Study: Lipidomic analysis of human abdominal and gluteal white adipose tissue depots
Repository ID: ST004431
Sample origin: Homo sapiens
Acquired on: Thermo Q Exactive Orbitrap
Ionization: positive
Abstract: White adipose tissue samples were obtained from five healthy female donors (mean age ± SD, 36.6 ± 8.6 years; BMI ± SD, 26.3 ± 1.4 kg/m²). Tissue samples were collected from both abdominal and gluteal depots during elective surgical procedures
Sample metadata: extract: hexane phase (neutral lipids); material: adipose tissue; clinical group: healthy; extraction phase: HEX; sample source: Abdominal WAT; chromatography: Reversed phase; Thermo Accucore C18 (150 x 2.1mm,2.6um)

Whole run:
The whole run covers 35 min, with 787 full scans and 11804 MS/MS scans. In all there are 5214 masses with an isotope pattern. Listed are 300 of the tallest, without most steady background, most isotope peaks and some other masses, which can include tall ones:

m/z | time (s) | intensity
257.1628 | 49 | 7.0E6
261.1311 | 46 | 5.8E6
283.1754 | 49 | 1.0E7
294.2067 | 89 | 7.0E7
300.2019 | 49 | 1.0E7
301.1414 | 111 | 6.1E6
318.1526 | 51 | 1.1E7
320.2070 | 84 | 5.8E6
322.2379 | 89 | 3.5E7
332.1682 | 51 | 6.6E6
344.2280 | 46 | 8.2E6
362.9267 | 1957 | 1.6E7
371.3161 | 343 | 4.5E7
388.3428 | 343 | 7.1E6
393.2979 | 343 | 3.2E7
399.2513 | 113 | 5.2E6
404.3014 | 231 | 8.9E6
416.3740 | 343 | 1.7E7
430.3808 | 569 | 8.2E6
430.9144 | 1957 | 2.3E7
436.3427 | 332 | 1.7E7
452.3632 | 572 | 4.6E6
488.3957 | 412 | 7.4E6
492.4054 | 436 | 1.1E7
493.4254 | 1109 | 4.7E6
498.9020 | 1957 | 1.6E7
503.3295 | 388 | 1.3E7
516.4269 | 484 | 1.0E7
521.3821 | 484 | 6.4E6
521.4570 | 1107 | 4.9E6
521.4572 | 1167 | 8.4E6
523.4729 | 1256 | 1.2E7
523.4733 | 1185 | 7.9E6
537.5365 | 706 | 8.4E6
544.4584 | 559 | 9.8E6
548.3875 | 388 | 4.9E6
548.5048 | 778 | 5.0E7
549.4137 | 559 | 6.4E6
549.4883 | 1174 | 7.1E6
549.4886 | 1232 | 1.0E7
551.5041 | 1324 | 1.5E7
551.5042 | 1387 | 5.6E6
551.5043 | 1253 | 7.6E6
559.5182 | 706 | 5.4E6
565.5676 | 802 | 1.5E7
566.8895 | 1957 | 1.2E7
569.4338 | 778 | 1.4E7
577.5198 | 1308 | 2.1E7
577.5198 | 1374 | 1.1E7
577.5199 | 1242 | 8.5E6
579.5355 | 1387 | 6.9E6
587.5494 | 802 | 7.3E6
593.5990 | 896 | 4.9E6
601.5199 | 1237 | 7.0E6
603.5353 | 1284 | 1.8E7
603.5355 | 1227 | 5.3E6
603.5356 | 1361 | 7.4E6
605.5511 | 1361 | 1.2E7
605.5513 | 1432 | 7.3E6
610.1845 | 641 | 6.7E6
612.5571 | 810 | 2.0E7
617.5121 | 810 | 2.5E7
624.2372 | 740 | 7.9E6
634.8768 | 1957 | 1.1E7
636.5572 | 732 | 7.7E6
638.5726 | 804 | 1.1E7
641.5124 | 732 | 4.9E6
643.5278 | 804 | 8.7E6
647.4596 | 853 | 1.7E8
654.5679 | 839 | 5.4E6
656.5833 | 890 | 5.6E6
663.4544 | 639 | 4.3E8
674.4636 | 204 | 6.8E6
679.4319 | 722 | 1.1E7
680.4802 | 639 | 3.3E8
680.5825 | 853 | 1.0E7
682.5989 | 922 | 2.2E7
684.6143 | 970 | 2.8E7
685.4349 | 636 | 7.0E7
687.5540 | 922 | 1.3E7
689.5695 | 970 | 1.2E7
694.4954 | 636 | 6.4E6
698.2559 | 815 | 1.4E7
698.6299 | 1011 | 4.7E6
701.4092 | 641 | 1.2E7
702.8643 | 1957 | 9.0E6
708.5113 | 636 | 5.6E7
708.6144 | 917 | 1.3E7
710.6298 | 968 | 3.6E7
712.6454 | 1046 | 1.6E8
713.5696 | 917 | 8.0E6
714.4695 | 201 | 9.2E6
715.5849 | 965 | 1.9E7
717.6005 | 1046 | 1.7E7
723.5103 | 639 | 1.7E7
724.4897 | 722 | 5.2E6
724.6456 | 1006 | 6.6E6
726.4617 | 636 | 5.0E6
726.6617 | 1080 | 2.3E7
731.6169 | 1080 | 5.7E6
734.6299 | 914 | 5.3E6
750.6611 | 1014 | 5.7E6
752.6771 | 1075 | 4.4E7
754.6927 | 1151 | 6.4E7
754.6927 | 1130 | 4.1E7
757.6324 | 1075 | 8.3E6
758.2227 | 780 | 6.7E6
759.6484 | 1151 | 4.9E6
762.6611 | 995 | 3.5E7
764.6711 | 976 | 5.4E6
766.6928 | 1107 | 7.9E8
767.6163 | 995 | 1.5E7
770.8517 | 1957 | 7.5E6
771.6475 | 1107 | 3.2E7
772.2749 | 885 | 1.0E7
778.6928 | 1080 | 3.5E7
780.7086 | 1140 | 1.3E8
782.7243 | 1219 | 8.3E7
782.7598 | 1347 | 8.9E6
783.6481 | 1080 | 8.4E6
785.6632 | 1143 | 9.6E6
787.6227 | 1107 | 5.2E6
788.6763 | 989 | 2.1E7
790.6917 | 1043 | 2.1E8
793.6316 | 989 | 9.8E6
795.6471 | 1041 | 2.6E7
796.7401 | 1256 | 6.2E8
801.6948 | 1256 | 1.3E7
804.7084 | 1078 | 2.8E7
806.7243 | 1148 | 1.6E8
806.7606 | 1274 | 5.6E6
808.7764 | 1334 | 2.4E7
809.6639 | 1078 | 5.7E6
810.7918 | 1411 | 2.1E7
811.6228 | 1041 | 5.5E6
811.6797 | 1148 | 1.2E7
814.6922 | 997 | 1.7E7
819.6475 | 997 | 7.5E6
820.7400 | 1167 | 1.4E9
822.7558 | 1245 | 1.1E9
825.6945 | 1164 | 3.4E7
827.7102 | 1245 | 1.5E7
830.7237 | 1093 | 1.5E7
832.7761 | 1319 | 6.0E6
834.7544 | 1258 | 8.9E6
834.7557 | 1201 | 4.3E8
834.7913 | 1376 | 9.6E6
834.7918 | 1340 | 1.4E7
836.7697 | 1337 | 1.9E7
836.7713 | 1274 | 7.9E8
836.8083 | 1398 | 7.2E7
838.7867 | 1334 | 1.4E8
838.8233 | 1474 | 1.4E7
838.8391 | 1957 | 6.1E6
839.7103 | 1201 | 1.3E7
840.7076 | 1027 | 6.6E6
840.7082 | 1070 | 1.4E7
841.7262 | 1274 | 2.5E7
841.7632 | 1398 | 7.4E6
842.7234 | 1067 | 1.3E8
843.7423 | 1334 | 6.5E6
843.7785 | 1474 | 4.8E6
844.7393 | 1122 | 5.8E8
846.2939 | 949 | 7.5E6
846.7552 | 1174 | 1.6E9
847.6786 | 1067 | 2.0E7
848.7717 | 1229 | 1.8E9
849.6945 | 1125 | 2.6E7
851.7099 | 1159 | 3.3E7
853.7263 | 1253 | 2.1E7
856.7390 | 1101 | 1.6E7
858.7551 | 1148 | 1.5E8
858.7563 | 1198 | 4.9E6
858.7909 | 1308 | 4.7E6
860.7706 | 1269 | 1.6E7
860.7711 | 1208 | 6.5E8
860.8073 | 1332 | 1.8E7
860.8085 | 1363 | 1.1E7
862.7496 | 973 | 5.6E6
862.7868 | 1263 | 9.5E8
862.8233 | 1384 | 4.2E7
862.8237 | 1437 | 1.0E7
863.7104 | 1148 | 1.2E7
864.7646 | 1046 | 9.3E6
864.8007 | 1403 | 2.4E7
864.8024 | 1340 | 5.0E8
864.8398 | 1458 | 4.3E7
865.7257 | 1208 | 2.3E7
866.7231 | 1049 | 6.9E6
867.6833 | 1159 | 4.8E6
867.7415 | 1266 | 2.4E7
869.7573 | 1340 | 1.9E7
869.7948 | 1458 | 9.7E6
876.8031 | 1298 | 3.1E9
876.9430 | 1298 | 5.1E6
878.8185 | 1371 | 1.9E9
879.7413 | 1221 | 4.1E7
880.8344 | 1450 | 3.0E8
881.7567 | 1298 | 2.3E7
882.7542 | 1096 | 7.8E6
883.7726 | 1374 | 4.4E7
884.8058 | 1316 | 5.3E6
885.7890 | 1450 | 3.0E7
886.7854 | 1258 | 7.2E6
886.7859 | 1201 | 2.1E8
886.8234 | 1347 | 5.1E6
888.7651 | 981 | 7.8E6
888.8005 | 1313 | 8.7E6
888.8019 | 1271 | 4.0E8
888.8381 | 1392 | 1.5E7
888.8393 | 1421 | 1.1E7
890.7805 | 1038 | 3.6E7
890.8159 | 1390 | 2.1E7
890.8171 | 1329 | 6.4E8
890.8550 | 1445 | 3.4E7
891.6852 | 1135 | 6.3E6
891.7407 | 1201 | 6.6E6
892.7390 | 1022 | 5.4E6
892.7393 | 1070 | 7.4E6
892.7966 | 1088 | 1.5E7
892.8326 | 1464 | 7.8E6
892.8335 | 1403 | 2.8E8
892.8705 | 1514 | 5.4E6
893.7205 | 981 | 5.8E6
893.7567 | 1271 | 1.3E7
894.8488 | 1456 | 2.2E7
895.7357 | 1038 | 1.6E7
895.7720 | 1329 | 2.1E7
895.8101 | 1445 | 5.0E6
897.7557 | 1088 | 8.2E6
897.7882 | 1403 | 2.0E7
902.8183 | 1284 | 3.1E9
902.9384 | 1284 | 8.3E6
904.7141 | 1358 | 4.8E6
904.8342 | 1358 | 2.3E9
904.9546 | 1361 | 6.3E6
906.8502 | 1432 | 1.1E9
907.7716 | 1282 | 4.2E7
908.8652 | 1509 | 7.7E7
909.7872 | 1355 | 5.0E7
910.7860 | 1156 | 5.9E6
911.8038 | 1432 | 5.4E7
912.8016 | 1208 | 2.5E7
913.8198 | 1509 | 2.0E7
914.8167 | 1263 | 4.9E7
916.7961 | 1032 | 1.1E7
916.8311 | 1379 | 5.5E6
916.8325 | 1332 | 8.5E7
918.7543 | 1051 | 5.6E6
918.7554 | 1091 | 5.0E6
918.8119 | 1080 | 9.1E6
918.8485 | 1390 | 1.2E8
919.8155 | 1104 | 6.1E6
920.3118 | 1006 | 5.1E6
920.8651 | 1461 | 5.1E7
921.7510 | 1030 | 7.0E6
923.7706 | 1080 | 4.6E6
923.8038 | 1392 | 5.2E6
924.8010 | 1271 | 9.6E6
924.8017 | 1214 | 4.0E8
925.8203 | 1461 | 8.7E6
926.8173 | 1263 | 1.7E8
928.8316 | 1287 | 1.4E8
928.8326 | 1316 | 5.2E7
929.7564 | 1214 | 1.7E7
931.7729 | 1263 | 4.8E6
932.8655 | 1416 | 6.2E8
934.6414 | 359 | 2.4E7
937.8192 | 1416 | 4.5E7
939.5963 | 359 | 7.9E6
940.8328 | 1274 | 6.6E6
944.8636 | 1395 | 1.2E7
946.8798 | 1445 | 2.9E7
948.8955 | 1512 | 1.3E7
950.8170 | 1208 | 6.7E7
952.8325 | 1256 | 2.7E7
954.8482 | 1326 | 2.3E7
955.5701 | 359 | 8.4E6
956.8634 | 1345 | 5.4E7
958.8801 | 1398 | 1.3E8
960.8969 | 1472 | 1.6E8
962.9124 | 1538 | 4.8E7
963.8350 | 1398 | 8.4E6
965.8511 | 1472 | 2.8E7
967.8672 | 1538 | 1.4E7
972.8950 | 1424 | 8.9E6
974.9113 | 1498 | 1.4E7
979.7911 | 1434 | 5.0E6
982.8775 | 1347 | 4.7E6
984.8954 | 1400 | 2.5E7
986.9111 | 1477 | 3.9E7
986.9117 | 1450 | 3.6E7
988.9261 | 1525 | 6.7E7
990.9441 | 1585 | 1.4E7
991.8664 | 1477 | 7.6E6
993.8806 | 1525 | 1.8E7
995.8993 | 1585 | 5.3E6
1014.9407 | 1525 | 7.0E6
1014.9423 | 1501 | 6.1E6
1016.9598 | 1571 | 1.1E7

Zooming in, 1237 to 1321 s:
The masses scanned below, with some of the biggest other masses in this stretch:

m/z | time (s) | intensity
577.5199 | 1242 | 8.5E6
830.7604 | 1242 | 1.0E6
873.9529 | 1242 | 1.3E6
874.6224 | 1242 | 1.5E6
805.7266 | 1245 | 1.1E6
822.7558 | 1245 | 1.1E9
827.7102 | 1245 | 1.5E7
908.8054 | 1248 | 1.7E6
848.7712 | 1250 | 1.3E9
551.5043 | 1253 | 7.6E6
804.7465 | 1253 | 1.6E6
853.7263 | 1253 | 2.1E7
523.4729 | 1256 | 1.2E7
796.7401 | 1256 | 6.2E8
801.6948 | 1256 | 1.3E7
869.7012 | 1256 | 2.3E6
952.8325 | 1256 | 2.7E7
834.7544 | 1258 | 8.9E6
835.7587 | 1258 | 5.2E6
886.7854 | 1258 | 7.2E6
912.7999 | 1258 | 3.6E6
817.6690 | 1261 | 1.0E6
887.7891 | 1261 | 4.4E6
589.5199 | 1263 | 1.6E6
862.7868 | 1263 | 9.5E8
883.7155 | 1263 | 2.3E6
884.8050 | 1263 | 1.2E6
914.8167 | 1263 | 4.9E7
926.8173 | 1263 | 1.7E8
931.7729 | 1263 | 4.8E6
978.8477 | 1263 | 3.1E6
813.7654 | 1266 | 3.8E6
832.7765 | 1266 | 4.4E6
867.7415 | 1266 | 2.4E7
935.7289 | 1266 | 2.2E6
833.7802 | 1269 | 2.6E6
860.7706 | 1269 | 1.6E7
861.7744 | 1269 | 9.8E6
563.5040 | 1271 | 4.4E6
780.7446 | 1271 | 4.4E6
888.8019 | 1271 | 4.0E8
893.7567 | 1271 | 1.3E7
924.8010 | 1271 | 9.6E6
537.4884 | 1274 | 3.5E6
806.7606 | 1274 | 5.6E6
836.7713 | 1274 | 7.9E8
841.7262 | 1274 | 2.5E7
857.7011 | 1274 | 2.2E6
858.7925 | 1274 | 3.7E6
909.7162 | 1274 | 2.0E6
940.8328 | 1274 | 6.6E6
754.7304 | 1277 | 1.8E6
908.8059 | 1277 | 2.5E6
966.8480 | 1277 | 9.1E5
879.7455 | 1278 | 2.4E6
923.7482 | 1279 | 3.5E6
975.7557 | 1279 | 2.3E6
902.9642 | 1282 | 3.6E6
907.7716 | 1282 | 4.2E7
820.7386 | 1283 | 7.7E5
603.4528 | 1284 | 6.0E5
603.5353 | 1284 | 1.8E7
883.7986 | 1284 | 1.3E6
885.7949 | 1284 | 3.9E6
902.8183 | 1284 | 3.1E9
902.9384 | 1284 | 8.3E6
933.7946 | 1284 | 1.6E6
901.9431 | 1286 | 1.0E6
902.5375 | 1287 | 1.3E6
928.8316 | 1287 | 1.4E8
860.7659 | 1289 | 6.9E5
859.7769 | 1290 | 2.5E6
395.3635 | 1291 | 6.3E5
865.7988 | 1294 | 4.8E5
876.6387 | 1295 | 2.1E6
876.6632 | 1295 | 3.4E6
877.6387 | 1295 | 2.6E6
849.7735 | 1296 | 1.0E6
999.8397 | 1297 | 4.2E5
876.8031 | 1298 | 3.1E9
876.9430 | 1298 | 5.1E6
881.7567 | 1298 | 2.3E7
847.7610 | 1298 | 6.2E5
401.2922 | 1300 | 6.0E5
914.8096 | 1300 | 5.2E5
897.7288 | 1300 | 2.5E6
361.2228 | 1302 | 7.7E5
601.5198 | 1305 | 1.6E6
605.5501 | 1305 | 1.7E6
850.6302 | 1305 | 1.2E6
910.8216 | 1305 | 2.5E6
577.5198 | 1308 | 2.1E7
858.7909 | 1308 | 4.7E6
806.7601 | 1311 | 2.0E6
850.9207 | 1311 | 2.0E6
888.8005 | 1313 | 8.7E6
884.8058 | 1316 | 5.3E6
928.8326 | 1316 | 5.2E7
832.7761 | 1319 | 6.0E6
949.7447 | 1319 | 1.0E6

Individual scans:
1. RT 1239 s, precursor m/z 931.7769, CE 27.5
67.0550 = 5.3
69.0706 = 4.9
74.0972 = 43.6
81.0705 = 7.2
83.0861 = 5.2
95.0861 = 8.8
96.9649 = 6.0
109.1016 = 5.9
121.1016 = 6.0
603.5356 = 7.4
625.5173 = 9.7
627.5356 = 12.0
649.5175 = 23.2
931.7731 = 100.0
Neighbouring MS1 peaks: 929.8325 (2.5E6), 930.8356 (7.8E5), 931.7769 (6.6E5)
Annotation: The ion is C59H104NaO6+. Class: Glycerolipids.
Fragment ions: 67.0550 C5H7+; 69.0706 C5H9+; 81.0705 C6H9+; 83.0861 C6H11+; 95.0861 C7H11+; 109.1016 C8H13+; 625.5173 C39H70NaO4+; 649.5175 C41H70NaO4+; 931.7731 C59H104NaO6+ (precursor)

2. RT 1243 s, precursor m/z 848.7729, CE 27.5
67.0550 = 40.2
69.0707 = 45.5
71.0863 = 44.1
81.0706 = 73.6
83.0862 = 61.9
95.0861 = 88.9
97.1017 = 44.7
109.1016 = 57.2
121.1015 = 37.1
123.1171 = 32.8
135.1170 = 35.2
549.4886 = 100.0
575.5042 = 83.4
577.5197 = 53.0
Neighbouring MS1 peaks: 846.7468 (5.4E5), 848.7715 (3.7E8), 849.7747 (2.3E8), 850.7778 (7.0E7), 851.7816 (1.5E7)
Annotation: Lipid: TG 50:2 (C53H98O6, [M+NH4]+).
Fragment ions: 67.0550 C5H7+; 69.0707 C5H9+; 71.0863 C5H11+; 81.0706 C6H9+; 83.0862 C6H11+; 95.0861 C7H11+; 97.1017 C7H13+; 109.1016 C8H13+; 549.4886 C35H65O4+; 575.5042 C37H67O4+; 577.5197 C37H69O4+

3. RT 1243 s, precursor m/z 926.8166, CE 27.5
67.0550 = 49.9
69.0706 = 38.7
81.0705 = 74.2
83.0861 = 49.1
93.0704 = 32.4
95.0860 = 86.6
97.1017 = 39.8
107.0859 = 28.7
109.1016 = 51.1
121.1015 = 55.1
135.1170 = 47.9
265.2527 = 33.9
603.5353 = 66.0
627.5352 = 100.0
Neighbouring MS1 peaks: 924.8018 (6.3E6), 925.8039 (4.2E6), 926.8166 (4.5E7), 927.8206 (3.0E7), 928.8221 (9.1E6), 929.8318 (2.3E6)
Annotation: Level 3: TG 56:5 | C59H104O6 | [M+NH4]+.
Fragment ions: 67.0550 C5H7+; 69.0706 C5H9+; 81.0705 C6H9+; 83.0861 C6H11+; 93.0704 C7H9+; 95.0860 C7H11+; 97.1017 C7H13+; 107.0859 C8H11+; 109.1016 C8H13+; 603.5353 C39H71O4+; 627.5352 C41H71O4+

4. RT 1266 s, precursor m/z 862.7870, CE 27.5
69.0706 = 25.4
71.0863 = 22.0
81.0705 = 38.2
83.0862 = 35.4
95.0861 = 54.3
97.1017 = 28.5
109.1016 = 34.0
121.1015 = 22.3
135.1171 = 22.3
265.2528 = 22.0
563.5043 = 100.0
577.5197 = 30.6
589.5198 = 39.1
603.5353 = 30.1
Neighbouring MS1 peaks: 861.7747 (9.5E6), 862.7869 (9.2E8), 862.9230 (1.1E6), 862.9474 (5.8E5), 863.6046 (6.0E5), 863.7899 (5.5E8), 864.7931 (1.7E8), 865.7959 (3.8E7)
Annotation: triacylglycerol; TG 51:2; C54H100O6; [M+NH4]+.
Fragment ions: 69.0706 C5H9+; 71.0863 C5H11+; 81.0705 C6H9+; 83.0862 C6H11+; 95.0861 C7H11+; 97.1017 C7H13+; 109.1016 C8H13+; 265.2528 C18H33O+; 563.5043 C36H67O4+; 577.5197 C37H69O4+; 589.5198 C38H69O4+; 603.5353 C39H71O4+

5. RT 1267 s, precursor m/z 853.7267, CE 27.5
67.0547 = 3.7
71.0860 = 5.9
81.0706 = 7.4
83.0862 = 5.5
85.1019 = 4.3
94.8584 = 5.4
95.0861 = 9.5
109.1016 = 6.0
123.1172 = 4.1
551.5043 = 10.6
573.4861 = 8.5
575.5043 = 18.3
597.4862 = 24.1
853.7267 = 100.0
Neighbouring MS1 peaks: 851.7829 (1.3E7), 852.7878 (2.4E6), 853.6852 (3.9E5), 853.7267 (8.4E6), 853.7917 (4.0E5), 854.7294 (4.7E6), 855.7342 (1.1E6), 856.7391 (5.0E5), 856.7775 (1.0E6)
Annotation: This mass peaks at the same time as that of scan 2, and the two masses fit one molecule, C53H98O6, as [M+NH4]+ there and [M+Na]+ here. So this ion is probably C53H98NaO6+.
Fragment ions: 67.0547 C5H7+; 71.0860 C5H11+; 81.0706 C6H9+; 83.0862 C6H11+; 85.1019 C6H13+; 95.0861 C7H11+; 109.1016 C8H13+; 573.4861 C35H66NaO4+; 597.4862 C37H66NaO4+; 853.7267 C53H98NaO6+ (precursor)

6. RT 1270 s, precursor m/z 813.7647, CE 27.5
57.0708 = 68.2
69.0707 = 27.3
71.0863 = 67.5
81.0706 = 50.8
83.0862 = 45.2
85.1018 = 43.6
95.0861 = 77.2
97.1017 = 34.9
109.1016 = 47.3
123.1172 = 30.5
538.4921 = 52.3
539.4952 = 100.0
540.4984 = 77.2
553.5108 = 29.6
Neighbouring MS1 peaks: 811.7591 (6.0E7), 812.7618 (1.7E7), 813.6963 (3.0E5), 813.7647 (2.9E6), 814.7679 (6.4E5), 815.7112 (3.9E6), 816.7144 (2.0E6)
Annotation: The ion is C49H101N2O6+. Another ion of the same compound would help confirm this.
Fragment ions: 57.0708 C4H9+; 69.0707 C5H9+; 71.0863 C5H11+; 81.0706 C6H9+; 83.0862 C6H11+; 85.1018 C6H13+; 95.0861 C7H11+; 97.1017 C7H13+; 109.1016 C8H13+

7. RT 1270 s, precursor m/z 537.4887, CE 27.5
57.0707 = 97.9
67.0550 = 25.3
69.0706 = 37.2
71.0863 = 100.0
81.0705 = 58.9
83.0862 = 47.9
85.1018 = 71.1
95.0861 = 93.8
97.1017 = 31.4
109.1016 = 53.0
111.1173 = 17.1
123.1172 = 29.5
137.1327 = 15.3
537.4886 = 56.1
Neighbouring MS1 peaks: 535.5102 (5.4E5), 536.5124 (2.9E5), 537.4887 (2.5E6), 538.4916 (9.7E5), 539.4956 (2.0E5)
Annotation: The ion is C34H65O4+.
Fragment ions: 57.0707 C4H9+; 67.0550 C5H7+; 69.0706 C5H9+; 71.0863 C5H11+; 81.0705 C6H9+; 83.0862 C6H11+; 85.1018 C6H13+; 95.0861 C7H11+; 97.1017 C7H13+; 109.1016 C8H13+; 111.1173 C8H15+; 137.1327 C10H17+; 537.4886 C34H65O4+ (precursor)

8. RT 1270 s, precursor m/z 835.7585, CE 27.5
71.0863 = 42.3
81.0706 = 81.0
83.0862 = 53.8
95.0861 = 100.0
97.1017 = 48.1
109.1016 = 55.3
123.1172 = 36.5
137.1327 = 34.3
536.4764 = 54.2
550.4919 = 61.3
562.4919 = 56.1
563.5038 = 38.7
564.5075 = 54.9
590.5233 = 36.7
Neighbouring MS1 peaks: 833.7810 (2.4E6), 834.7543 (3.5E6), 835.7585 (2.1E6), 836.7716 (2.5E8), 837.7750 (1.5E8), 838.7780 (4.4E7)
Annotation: Tentative composition C52H100NO6+.

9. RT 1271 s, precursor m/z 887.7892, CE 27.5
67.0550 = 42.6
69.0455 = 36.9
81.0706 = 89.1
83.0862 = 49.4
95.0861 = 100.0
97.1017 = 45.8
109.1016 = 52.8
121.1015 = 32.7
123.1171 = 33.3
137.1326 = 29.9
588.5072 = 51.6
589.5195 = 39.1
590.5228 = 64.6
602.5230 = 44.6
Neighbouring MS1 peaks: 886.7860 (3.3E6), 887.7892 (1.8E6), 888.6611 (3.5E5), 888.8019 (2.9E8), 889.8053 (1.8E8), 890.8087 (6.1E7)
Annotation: Tentative composition C56H104NO6+.

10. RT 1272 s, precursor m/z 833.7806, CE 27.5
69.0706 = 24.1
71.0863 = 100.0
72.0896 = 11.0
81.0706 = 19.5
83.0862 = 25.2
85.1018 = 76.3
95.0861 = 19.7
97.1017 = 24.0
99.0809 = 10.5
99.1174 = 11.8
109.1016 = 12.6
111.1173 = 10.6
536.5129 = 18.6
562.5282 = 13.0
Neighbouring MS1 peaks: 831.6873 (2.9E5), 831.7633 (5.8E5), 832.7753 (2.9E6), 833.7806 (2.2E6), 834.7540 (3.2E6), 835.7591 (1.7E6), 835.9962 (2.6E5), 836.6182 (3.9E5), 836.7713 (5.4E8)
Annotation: Tentative composition C53H102NO5+.

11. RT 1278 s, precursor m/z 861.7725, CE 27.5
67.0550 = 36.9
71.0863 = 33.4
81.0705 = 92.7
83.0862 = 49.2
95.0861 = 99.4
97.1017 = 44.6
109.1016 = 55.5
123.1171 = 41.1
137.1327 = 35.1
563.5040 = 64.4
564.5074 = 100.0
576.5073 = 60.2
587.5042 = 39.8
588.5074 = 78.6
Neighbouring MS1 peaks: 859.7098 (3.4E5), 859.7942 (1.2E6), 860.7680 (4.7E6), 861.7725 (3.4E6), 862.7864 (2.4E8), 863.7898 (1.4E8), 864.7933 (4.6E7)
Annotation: The ion is C54H102NO6+. The selected precursor is its M+1 isotope peak.

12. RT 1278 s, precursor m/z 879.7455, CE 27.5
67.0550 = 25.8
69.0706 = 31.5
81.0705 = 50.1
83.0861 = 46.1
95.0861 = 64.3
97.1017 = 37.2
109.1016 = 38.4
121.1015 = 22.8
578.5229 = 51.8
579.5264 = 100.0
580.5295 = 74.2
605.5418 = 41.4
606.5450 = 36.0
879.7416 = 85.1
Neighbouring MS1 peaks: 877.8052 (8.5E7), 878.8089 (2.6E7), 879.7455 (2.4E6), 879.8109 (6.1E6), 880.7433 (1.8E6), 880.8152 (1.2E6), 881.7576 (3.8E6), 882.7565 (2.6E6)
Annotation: The ion is C55H100NaO6+. This scan alone may not settle the call. The spectrum may be mixed.
Fragment ions: 67.0550 C5H7+; 69.0706 C5H9+; 81.0705 C6H9+; 83.0861 C6H11+; 95.0861 C7H11+; 97.1017 C7H13+; 109.1016 C8H13+; 879.7416 C55H100NaO6+ (precursor)

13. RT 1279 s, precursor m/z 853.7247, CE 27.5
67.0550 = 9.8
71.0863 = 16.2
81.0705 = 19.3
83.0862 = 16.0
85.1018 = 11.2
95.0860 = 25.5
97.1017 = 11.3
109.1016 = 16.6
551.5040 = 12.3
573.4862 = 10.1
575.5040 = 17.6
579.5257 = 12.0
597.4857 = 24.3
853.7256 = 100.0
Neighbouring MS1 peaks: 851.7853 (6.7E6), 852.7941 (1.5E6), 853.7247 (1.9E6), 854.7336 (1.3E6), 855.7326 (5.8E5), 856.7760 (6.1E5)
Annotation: This mass peaks at the same time as that of scan 2, and the two masses fit one molecule, C53H98O6, as [M+NH4]+ there and [M+Na]+ here. So this ion is probably C53H98NaO6+.
Fragment ions: 67.0550 C5H7+; 71.0863 C5H11+; 81.0705 C6H9+; 83.0862 C6H11+; 85.1018 C6H13+; 95.0860 C7H11+; 97.1017 C7H13+; 109.1016 C8H13+; 573.4862 C35H66NaO4+; 853.7256 C53H98NaO6+ (precursor)

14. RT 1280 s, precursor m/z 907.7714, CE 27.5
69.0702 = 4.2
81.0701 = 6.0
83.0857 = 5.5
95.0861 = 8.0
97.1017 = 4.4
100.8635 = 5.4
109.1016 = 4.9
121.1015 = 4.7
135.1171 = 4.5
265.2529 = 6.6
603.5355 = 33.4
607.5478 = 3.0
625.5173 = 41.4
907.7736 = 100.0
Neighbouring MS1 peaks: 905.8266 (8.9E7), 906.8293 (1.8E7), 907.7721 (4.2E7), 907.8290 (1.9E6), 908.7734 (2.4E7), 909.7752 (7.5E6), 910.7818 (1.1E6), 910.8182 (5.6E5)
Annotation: Tentative: TG 54:3 (C57H104O6, [M+Na]+).
Fragment ions: 69.0702 C5H9+; 81.0701 C6H9+; 83.0857 C6H11+; 95.0861 C7H11+; 97.1017 C7H13+; 109.1016 C8H13+; 265.2529 C18H33O+; 625.5173 C39H70NaO4+; 907.7736 C57H104NaO6+ (precursor)

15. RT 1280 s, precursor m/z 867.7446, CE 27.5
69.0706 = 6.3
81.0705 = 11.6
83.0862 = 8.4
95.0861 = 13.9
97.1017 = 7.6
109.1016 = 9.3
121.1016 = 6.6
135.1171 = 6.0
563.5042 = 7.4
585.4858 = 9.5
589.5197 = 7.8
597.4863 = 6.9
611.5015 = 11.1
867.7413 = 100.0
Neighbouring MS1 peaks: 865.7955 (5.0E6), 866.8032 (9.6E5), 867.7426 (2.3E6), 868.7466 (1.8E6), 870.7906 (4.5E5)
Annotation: This mass peaks at the same time as that of scan 4, and the two masses fit one molecule, C54H100O6, as [M+NH4]+ there and [M+Na]+ here. So this ion is probably C54H100NaO6+.
Fragment ions: 69.0706 C5H9+; 81.0705 C6H9+; 83.0862 C6H11+; 95.0861 C7H11+; 97.1017 C7H13+; 109.1016 C8H13+; 585.4858 C36H66NaO4+; 597.4863 C37H66NaO4+; 867.7413 C54H100NaO6+ (precursor)

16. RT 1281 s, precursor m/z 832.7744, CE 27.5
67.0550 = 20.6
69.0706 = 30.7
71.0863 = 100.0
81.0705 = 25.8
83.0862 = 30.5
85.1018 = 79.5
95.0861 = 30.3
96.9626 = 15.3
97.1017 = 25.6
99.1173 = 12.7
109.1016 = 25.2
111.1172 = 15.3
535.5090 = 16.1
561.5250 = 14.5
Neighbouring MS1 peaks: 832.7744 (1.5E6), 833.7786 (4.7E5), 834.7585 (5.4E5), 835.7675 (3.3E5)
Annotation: Likely formula C53H98O5 ([M+NH4]+, ion C53H102NO5+).
Fragment ions: 67.0550 C5H7+; 69.0706 C5H9+; 71.0863 C5H11+; 81.0705 C6H9+; 83.0862 C6H11+; 85.1018 C6H13+; 95.0861 C7H11+; 97.1017 C7H13+; 99.1173 C7H15+; 109.1016 C8H13+; 111.1172 C8H15+; 535.5090 C35H67O3+; 561.5250 C37H69O3+

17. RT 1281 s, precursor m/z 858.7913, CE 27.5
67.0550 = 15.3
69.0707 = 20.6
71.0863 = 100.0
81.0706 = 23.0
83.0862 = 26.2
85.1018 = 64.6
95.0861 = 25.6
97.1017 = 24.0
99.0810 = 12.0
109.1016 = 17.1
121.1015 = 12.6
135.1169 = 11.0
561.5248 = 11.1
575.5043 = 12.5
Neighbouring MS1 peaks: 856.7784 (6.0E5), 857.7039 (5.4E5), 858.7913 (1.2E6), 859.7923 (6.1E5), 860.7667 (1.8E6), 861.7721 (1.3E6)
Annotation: Tentative composition C55H104NO5+.
Fragment ions: 67.0550 C5H7+; 69.0707 C5H9+; 71.0863 C5H11+; 81.0706 C6H9+; 83.0862 C6H11+; 85.1018 C6H13+; 95.0861 C7H11+; 97.1017 C7H13+; 99.0810 C6H11O+; 109.1016 C8H13+; 561.5248 C37H69O3+; 575.5043 C37H67O4+

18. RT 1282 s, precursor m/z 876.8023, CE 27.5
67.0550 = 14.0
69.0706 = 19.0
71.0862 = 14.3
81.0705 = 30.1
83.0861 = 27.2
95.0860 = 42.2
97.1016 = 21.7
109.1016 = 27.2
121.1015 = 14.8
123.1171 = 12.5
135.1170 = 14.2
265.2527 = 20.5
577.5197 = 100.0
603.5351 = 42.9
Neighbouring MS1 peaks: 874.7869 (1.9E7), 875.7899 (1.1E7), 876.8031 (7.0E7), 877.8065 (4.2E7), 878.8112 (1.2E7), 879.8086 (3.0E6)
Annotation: [M+NH4]+ of TG 52:2, C55H102O6 (rule-based lipid annotation).
Fragment ions: 67.0550 C5H7+; 69.0706 C5H9+; 71.0862 C5H11+; 81.0705 C6H9+; 83.0861 C6H11+; 95.0860 C7H11+; 97.1016 C7H13+; 109.1016 C8H13+; 577.5197 C37H69O4+

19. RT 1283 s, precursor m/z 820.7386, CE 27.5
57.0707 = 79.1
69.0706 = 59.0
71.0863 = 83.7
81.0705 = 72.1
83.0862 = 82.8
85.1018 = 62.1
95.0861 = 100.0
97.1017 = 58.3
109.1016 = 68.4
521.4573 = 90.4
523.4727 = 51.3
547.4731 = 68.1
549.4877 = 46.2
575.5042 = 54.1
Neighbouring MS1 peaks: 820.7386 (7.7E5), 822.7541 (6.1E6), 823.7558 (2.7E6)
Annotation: Likely formula C51H94O6 ([M+NH4]+, ion C51H98NO6+). Class: Glycerolipids.
Fragment ions: 57.0707 C4H9+; 69.0706 C5H9+; 71.0863 C5H11+; 81.0705 C6H9+; 83.0862 C6H11+; 85.1018 C6H13+; 95.0861 C7H11+; 97.1017 C7H13+; 109.1016 C8H13+; 521.4573 C33H61O4+; 523.4727 C33H63O4+; 547.4731 C35H63O4+; 575.5042 C37H67O4+

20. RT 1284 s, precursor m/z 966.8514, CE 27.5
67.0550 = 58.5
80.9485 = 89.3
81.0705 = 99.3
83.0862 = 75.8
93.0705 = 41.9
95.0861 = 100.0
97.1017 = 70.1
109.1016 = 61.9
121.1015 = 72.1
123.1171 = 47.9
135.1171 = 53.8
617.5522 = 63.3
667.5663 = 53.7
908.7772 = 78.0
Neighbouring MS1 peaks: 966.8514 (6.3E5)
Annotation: The ion is C62H112NO6+.
Fragment ions: 67.0550 C5H7+; 81.0705 C6H9+; 83.0862 C6H11+; 93.0705 C7H9+; 95.0861 C7H11+; 97.1017 C7H13+; 109.1016 C8H13+; 617.5522 C40H73O4+; 908.7772 C58H102NO6+ (C4H10 lost)

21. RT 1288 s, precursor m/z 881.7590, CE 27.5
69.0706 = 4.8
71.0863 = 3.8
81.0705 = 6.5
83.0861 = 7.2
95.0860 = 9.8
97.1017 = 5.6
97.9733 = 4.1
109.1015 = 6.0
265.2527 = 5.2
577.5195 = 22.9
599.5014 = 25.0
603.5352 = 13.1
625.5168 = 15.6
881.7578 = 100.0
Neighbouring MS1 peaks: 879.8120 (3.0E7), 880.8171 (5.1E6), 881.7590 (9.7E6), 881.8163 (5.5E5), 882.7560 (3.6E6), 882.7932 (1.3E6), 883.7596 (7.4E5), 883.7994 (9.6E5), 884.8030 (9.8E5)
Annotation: Elutes with scan 18, and the two masses fit one molecule, C55H102O6, as [M+NH4]+ there and [M+Na]+ here. The ion is then C55H102NaO6+.
Fragment ions: 69.0706 C5H9+; 71.0863 C5H11+; 81.0705 C6H9+; 83.0861 C6H11+; 95.0860 C7H11+; 97.1017 C7H13+; 109.1015 C8H13+; 603.5352 C37H72NaO4+; 881.7578 C55H102NaO6+ (precursor)

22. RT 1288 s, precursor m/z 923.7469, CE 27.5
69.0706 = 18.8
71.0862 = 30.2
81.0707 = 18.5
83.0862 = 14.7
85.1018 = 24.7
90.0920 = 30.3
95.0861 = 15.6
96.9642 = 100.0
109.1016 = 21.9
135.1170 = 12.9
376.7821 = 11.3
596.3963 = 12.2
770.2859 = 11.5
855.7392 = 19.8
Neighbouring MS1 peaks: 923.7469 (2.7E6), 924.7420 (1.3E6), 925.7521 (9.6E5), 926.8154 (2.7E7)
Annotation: Comes out with scan 14, and the two masses fit one molecule, C57H104O6, as [M+Na]+ there and [M+K]+ here. So this ion is probably C57H104KO6+.

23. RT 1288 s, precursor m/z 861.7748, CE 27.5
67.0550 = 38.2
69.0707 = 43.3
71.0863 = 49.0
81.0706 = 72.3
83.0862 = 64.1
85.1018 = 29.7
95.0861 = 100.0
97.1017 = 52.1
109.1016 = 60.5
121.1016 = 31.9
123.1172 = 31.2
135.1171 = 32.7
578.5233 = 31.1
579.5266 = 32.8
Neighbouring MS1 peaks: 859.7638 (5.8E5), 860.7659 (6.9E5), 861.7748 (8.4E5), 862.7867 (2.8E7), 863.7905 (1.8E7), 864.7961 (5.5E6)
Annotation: Fragments with one fitting formula: 109.1016 C8H13+, 97.1017 C7H13+, 95.0861 C7H11+, 85.1018 C6H13+, 83.0862 C6H11+, 81.0706 C6H9+, 71.0863 C5H11+, 69.0707 C5H9+, 67.0550 C5H7+. No confident formula. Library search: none.

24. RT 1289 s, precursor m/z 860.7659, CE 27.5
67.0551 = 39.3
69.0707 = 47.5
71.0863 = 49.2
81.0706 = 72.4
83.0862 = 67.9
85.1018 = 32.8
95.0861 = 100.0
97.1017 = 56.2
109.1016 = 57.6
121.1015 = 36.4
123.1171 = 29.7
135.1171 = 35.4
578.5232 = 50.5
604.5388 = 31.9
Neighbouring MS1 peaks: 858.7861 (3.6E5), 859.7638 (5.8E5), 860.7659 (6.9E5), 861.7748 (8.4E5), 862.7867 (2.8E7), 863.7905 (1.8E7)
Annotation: Fragments with one fitting formula: 109.1016 C8H13+, 97.1017 C7H13+, 95.0861 C7H11+, 85.1018 C6H13+, 83.0862 C6H11+, 81.0706 C6H9+, 71.0863 C5H11+, 69.0707 C5H9+, 67.0551 C5H7+. No confident formula. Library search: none.

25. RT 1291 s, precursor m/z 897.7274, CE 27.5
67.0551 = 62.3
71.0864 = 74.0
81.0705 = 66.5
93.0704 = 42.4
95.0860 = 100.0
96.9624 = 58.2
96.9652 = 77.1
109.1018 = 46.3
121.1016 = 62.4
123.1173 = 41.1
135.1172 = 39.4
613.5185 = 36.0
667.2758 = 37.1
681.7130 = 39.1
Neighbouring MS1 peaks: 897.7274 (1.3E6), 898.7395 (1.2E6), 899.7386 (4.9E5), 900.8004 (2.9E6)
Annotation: Tentative composition C55H102KO6+.
Fragment ions: 67.0551 C5H7+; 71.0864 C5H11+; 81.0705 C6H9+; 93.0704 C7H9+; 95.0860 C7H11+; 109.1018 C8H13+; 681.7130 C45H93O3+

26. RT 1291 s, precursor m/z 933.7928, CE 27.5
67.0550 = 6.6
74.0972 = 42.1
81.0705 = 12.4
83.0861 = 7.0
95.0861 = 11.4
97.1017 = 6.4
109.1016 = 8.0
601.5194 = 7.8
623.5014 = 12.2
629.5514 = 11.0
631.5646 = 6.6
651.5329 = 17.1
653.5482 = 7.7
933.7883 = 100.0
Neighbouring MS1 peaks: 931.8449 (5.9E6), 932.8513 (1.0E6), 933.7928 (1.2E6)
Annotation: The ion is C59H106NaO6+. Class: Glycerolipids. Another ion of the same compound would help confirm this.
Fragment ions: 67.0550 C5H7+; 81.0705 C6H9+; 83.0861 C6H11+; 95.0861 C7H11+; 97.1017 C7H13+; 109.1016 C8H13+; 601.5194 C37H70NaO4+; 631.5646 C39H76NaO4+; 651.5329 C41H72NaO4+; 933.7883 C59H106NaO6+ (precursor)

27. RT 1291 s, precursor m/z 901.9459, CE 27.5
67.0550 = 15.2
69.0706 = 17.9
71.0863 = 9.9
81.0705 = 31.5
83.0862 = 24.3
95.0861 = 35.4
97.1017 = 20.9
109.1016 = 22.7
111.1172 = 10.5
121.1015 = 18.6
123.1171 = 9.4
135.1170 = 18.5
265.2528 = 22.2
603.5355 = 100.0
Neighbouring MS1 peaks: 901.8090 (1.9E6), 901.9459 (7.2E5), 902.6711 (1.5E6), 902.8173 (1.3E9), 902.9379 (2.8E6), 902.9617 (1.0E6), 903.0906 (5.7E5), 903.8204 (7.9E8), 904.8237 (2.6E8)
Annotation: Fragments with one fitting formula: 111.1172 C8H15+, 109.1016 C8H13+, 97.1017 C7H13+, 95.0861 C7H11+, 83.0862 C6H11+, 81.0705 C6H9+, 71.0863 C5H11+, 69.0706 C5H9+, 67.0550 C5H7+. No confident formula. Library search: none. The spectrum may be mixed.

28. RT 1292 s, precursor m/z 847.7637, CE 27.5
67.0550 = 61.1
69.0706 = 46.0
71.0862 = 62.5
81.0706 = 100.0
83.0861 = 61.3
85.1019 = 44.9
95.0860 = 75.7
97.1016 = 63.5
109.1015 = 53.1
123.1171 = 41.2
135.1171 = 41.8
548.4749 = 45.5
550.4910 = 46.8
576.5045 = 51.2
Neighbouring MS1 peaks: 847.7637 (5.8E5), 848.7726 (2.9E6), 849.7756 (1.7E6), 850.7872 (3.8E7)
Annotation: Fragments with one fitting formula: 109.1015 C8H13+, 97.1016 C7H13+, 95.0860 C7H11+, 85.1019 C6H13+, 83.0861 C6H11+, 81.0706 C6H9+, 71.0862 C5H11+, 69.0706 C5H9+, 67.0550 C5H7+. No confident formula. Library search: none.

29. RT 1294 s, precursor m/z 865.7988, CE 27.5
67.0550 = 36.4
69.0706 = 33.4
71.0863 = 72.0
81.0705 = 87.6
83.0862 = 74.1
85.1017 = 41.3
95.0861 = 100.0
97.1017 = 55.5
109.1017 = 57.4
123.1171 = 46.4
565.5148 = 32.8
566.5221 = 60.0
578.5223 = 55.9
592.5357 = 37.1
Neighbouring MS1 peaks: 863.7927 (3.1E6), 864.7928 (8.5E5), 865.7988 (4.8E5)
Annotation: The ion is C53H105N2O6+. Another ion of the same compound would help confirm this.
Fragment ions: 67.0550 C5H7+; 69.0706 C5H9+; 71.0863 C5H11+; 81.0705 C6H9+; 83.0862 C6H11+; 85.1017 C6H13+; 95.0861 C7H11+; 97.1017 C7H13+; 109.1017 C8H13+

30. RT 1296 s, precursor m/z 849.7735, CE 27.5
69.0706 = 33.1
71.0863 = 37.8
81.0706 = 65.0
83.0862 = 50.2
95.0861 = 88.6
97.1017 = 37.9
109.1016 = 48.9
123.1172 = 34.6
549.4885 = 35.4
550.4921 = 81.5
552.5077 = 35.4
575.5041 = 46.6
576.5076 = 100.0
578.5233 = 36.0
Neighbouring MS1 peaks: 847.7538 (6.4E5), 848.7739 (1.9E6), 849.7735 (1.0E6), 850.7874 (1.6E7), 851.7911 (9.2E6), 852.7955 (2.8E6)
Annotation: The ion is C53H102NO6+. The selected precursor is its M+1 isotope peak.

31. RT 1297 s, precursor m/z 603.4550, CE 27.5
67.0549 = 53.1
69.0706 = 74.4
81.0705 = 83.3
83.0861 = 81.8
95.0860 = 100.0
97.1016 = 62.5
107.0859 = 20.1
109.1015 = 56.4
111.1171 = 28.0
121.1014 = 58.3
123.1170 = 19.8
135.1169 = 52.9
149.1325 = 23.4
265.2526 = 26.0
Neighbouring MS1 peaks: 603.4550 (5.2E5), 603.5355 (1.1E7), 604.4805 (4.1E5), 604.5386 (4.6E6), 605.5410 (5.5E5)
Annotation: Fragments with one fitting formula: 111.1171 C8H15+, 109.1015 C8H13+, 107.0859 C8H11+, 97.1016 C7H13+, 95.0860 C7H11+, 83.0861 C6H11+, 81.0705 C6H9+, 69.0706 C5H9+, 67.0549 C5H7+. Ranked ion formulas (unconfirmed): C44H59O+ 0.12. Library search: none. The spectrum may be mixed.

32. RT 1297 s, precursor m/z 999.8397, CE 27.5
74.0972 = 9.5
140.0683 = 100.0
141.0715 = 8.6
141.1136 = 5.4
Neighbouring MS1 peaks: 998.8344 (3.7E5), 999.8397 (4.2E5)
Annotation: Fragments with one fitting formula: 141.1136 C6H13N4+, 74.0972 C4H12N+. No confident formula. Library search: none.

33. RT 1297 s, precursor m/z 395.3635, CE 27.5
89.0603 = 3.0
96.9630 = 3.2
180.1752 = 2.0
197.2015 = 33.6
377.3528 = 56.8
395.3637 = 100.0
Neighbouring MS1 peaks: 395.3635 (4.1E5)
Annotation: Tentative composition C24H47N2O2+.

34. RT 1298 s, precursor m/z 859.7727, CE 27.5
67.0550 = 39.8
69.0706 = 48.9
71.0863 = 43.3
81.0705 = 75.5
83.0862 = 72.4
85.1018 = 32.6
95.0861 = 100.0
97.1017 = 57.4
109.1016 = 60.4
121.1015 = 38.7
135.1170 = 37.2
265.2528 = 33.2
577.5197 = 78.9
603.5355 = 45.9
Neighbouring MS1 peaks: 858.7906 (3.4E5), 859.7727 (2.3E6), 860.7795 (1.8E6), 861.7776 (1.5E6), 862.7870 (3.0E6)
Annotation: Likely formula C55H102O6 ([M+H]+, ion C55H103O6+).
Fragment ions: 67.0550 C5H7+; 69.0706 C5H9+; 71.0863 C5H11+; 81.0705 C6H9+; 83.0862 C6H11+; 85.1018 C6H13+; 95.0861 C7H11+; 97.1017 C7H13+; 109.1016 C8H13+; 577.5197 C37H69O4+; 603.5355 C39H71O4+

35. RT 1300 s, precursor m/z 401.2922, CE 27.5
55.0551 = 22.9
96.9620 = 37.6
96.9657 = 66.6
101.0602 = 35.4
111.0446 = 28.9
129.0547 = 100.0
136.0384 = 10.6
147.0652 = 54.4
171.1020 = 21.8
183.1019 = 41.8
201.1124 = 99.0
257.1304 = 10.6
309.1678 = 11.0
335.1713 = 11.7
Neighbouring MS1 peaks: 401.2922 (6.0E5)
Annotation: Fragments with one fitting formula: 111.0446 C6H7O2+, 101.0602 C5H9O2+, 55.0551 C4H7+. No confident formula. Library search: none.

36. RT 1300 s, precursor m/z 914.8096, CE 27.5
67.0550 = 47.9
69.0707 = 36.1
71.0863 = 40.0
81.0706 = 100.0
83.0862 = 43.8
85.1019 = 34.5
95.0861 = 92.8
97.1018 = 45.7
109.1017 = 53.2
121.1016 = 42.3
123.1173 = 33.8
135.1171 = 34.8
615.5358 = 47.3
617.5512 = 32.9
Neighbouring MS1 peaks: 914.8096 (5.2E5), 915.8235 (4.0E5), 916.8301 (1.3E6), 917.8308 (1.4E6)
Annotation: Tentative composition C58H106NO6+.

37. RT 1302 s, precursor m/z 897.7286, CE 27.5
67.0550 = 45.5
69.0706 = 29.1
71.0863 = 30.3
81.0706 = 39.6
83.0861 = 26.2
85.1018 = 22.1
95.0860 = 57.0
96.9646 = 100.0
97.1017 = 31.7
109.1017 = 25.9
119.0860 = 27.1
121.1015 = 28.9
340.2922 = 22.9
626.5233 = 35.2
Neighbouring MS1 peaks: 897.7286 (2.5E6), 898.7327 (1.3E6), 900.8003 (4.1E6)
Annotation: The ion is C55H102KO6+. Class: Glycerolipids. Another ion of the same compound would help confirm this.
Fragment ions: 67.0550 C5H7+; 69.0706 C5H9+; 71.0863 C5H11+; 81.0706 C6H9+; 83.0861 C6H11+; 85.1018 C6H13+; 95.0860 C7H11+; 97.1017 C7H13+; 109.1017 C8H13+; 119.0860 C9H11+

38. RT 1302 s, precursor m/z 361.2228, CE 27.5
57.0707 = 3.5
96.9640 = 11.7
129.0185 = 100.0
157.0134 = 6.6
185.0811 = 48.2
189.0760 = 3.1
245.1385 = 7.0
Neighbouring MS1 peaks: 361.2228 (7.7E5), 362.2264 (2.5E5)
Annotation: [M+H]+ of C18H32O7, probably Tributyl citrate, CCCCOC(=O)CC(O)(CC(=O)OCCCC)C(=O)OCCCC.
Candidates for C18H32O7 [M+H]+, with the chance of each: Tributyl citrate, CCCCOC(=O)CC(O)(CC(=O)OCCCC)C(=O)OCCCC, p=0.83; tris(2-methylpropyl) 2-hydroxypropane-1,2,3-tricarboxylate, CC(C)COC(=O)CC(O)(CC(=O)OCC(C)C)C(=O)OCC(C)C, p=0.05; not listed, p=0.12
Fragment ions: 129.0185 C5H5O4+; 157.0134 C6H5O5+; 185.0811 C9H13O4+

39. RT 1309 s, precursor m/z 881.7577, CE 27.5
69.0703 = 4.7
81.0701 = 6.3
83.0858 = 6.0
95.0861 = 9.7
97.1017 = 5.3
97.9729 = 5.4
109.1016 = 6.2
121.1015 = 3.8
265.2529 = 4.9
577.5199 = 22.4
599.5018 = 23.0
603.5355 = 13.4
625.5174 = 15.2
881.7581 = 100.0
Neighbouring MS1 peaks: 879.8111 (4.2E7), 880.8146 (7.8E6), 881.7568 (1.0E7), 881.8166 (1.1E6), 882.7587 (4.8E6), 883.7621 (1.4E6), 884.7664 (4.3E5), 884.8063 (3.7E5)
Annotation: This mass peaks at the same time as that of scan 18, and together they fit one molecule, C55H102O6, as [M+NH4]+ there and [M+Na]+ here. That would make the ion C55H102NaO6+.
Fragment ions: 69.0703 C5H9+; 81.0701 C6H9+; 83.0858 C6H11+; 95.0861 C7H11+; 97.1017 C7H13+; 109.1016 C8H13+; 265.2529 C18H33O+; 599.5018 C37H68NaO4+; 625.5174 C39H70NaO4+; 881.7581 C55H102NaO6+ (precursor)

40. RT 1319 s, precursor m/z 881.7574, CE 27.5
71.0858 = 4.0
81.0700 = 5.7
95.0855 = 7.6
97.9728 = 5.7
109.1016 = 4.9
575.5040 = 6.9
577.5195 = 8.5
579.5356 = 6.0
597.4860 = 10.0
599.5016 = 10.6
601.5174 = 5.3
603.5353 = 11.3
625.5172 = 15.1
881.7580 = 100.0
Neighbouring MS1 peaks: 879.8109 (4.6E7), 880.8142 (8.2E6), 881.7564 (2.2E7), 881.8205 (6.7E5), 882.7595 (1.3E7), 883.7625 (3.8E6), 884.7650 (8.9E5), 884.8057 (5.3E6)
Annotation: This mass peaks at the same time as that of scan 18, and together they fit one molecule, C55H102O6, as [M+NH4]+ there and [M+Na]+ here. So this ion is probably C55H102NaO6+.
Fragment ions: 71.0858 C5H11+; 81.0700 C6H9+; 95.0855 C7H11+; 109.1016 C8H13+; 597.4860 C37H66NaO4+; 599.5016 C37H68NaO4+; 601.5174 C37H70NaO4+; 625.5172 C39H70NaO4+; 881.7580 C55H102NaO6+ (precursor)

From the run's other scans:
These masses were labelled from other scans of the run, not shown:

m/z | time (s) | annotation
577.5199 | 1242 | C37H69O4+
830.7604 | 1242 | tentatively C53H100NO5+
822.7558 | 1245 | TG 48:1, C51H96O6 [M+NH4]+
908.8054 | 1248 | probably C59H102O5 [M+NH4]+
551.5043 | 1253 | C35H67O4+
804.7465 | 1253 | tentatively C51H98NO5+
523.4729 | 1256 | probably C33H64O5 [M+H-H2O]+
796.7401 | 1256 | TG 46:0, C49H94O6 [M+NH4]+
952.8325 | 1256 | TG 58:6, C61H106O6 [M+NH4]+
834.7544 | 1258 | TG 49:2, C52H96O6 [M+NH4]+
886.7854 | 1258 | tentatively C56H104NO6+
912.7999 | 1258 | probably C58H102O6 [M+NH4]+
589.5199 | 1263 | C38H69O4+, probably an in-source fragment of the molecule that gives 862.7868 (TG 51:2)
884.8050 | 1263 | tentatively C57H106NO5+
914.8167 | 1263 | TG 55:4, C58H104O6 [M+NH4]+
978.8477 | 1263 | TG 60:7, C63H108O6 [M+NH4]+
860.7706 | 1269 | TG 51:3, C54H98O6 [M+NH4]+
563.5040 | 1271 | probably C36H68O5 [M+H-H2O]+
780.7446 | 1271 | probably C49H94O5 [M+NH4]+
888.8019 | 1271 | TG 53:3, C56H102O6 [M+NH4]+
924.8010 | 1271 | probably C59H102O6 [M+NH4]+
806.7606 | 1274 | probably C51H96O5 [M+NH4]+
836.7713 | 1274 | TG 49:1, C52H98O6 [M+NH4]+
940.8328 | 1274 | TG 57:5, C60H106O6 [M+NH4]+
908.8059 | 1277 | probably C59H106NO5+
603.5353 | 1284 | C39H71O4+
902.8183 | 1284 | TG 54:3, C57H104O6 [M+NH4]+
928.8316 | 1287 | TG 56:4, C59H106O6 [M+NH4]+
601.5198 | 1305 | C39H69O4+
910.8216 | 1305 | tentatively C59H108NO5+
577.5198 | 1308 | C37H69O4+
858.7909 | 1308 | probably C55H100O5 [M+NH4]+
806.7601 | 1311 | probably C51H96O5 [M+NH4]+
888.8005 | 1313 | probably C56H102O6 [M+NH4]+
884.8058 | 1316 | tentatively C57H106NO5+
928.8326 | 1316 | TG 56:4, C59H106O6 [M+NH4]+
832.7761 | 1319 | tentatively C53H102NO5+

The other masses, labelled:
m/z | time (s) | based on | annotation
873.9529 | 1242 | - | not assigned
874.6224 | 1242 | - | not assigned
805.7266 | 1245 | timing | probably [M+H]+ of the molecule that gives 822.7558 (TG 48:1)
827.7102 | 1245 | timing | probably [M+Na]+ of the molecule that gives 822.7558 (TG 48:1)
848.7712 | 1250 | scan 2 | TG 50:2, C53H98O6 [M+NH4]+
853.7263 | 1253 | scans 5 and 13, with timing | probably [M+Na]+ of the molecule that gives 848.7712 (TG 50:2)
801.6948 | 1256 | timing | probably [M+Na]+ of the molecule that gives 796.7401 (TG 46:0)
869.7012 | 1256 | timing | probably [M+K]+ of the molecule that gives 848.7712 (TG 50:2)
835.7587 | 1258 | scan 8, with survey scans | probably an isotope peak of 834.7544
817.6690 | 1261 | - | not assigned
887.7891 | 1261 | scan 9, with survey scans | probably an isotope peak of 886.7854
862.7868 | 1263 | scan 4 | TG 51:2, C54H100O6 [M+NH4]+
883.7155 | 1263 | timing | probably [M+K]+ of the molecule that gives 862.7868 (TG 51:2)
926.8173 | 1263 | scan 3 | TG 56:5, C59H104O6 [M+NH4]+
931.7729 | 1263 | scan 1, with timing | probably [M+Na]+ of the molecule that gives 926.8173 (TG 56:5)
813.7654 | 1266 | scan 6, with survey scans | probably an isotope peak of 810.7557, and not the ion that its scan alone suggests
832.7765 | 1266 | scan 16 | probably C53H98O5 [M+NH4]+
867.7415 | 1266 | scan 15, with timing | probably [M+Na]+ of the molecule that gives 862.7868 (TG 51:2)
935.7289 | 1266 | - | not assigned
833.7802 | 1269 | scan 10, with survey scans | probably an isotope peak of 832.7765
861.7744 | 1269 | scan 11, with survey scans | probably an isotope peak of 860.7706
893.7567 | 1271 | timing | probably [M+Na]+ of the molecule that gives 888.8019 (TG 53:3)
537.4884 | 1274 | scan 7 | C34H65O4+
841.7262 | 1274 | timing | probably [M+Na]+ of the molecule that gives 836.7713 (TG 49:1)
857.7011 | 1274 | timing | probably [M+K]+ of the molecule that gives 836.7713 (TG 49:1)
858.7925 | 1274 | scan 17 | tentatively C55H104NO5+
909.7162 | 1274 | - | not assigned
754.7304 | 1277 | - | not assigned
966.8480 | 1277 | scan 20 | C62H112NO6+
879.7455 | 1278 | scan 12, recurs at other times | probably C55H100NaO6+ (the spectrum may be mixed) (perhaps background, or a peak's tail)
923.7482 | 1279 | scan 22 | probably C57H104KO6+
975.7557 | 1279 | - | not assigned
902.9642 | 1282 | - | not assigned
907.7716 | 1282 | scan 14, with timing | probably [M+Na]+ of the molecule that gives 902.8183 (TG 54:3)
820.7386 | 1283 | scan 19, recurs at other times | probably C51H94O6 [M+NH4]+ (perhaps background, or a peak's tail)
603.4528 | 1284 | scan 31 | not assigned
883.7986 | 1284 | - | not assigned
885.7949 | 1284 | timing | probably [M+H]+ of the molecule that gives 902.8183 (TG 54:3)
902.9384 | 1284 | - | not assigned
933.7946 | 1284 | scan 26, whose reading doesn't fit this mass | not assigned
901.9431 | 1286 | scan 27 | not assigned
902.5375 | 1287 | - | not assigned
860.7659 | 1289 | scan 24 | not assigned
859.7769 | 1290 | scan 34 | probably C55H102O6 [M+H]+
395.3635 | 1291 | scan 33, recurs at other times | tentatively C24H47N2O2+ (perhaps background, or a peak's tail)
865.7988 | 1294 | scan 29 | probably C53H105N2O6+
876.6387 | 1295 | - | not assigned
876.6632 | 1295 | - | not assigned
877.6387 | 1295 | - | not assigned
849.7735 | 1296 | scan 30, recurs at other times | perhaps an isotope peak of C53H102NO6+ (perhaps background, or a peak's tail)
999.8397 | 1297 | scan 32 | not assigned
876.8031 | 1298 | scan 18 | TG 52:2, C55H102O6 [M+NH4]+
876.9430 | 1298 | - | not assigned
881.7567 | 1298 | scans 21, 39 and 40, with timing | probably [M+Na]+ of the molecule that gives 876.8031 (TG 52:2)
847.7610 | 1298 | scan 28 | not assigned
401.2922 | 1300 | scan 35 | not assigned
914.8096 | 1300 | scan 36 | perhaps an isotope peak of C58H106NO6+
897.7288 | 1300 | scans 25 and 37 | tentatively C55H102KO6+
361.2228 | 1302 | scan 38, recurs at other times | likely Tributyl citrate, C18H32O7 [M+H]+, usually a lab contaminant (perhaps background, or a peak's tail)
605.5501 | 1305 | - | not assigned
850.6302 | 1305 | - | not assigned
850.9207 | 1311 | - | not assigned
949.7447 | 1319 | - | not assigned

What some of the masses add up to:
- At 1245 s, 3 masses probably come from one molecule, TG 48:1 (C51H96O6): 822.7558 [M+NH4]+, 805.7266 [M+H]+ and 827.7102 [M+Na]+.
- At 1250 s, 3 masses probably come from one molecule, TG 50:2 (C53H98O6): 848.7712 [M+NH4]+, 853.7263 [M+Na]+ and 869.7012 [M+K]+.
- At 1256 s, 2 masses probably come from one molecule, TG 46:0 (C49H94O6): 796.7401 [M+NH4]+ and 801.6948 [M+Na]+.
- At 1263 s, 4 masses probably come from one molecule, TG 51:2 (C54H100O6): 862.7868 [M+NH4]+, 867.7415 [M+Na]+, 883.7155 [M+K]+ and 589.5199 fragment.
- At 1263 s, 2 masses probably come from one molecule, TG 56:5 (C59H104O6): 926.8173 [M+NH4]+ and 931.7729 [M+Na]+.
- At 1271 s, 2 masses probably come from one molecule, TG 53:3 (C56H102O6): 888.8019 [M+NH4]+ and 893.7567 [M+Na]+.
- At 1274 s, 3 masses probably come from one molecule, TG 49:1 (C52H98O6): 836.7713 [M+NH4]+, 841.7262 [M+Na]+ and 857.7011 [M+K]+.
- At 1284 s, 3 masses probably come from one molecule, TG 54:3 (C57H104O6): 902.8183 [M+NH4]+, 885.7949 [M+H]+ and 907.7716 [M+Na]+.
- At 1298 s, 2 masses probably come from one molecule, TG 52:2 (C55H102O6): 876.8031 [M+NH4]+ and 881.7567 [M+Na]+.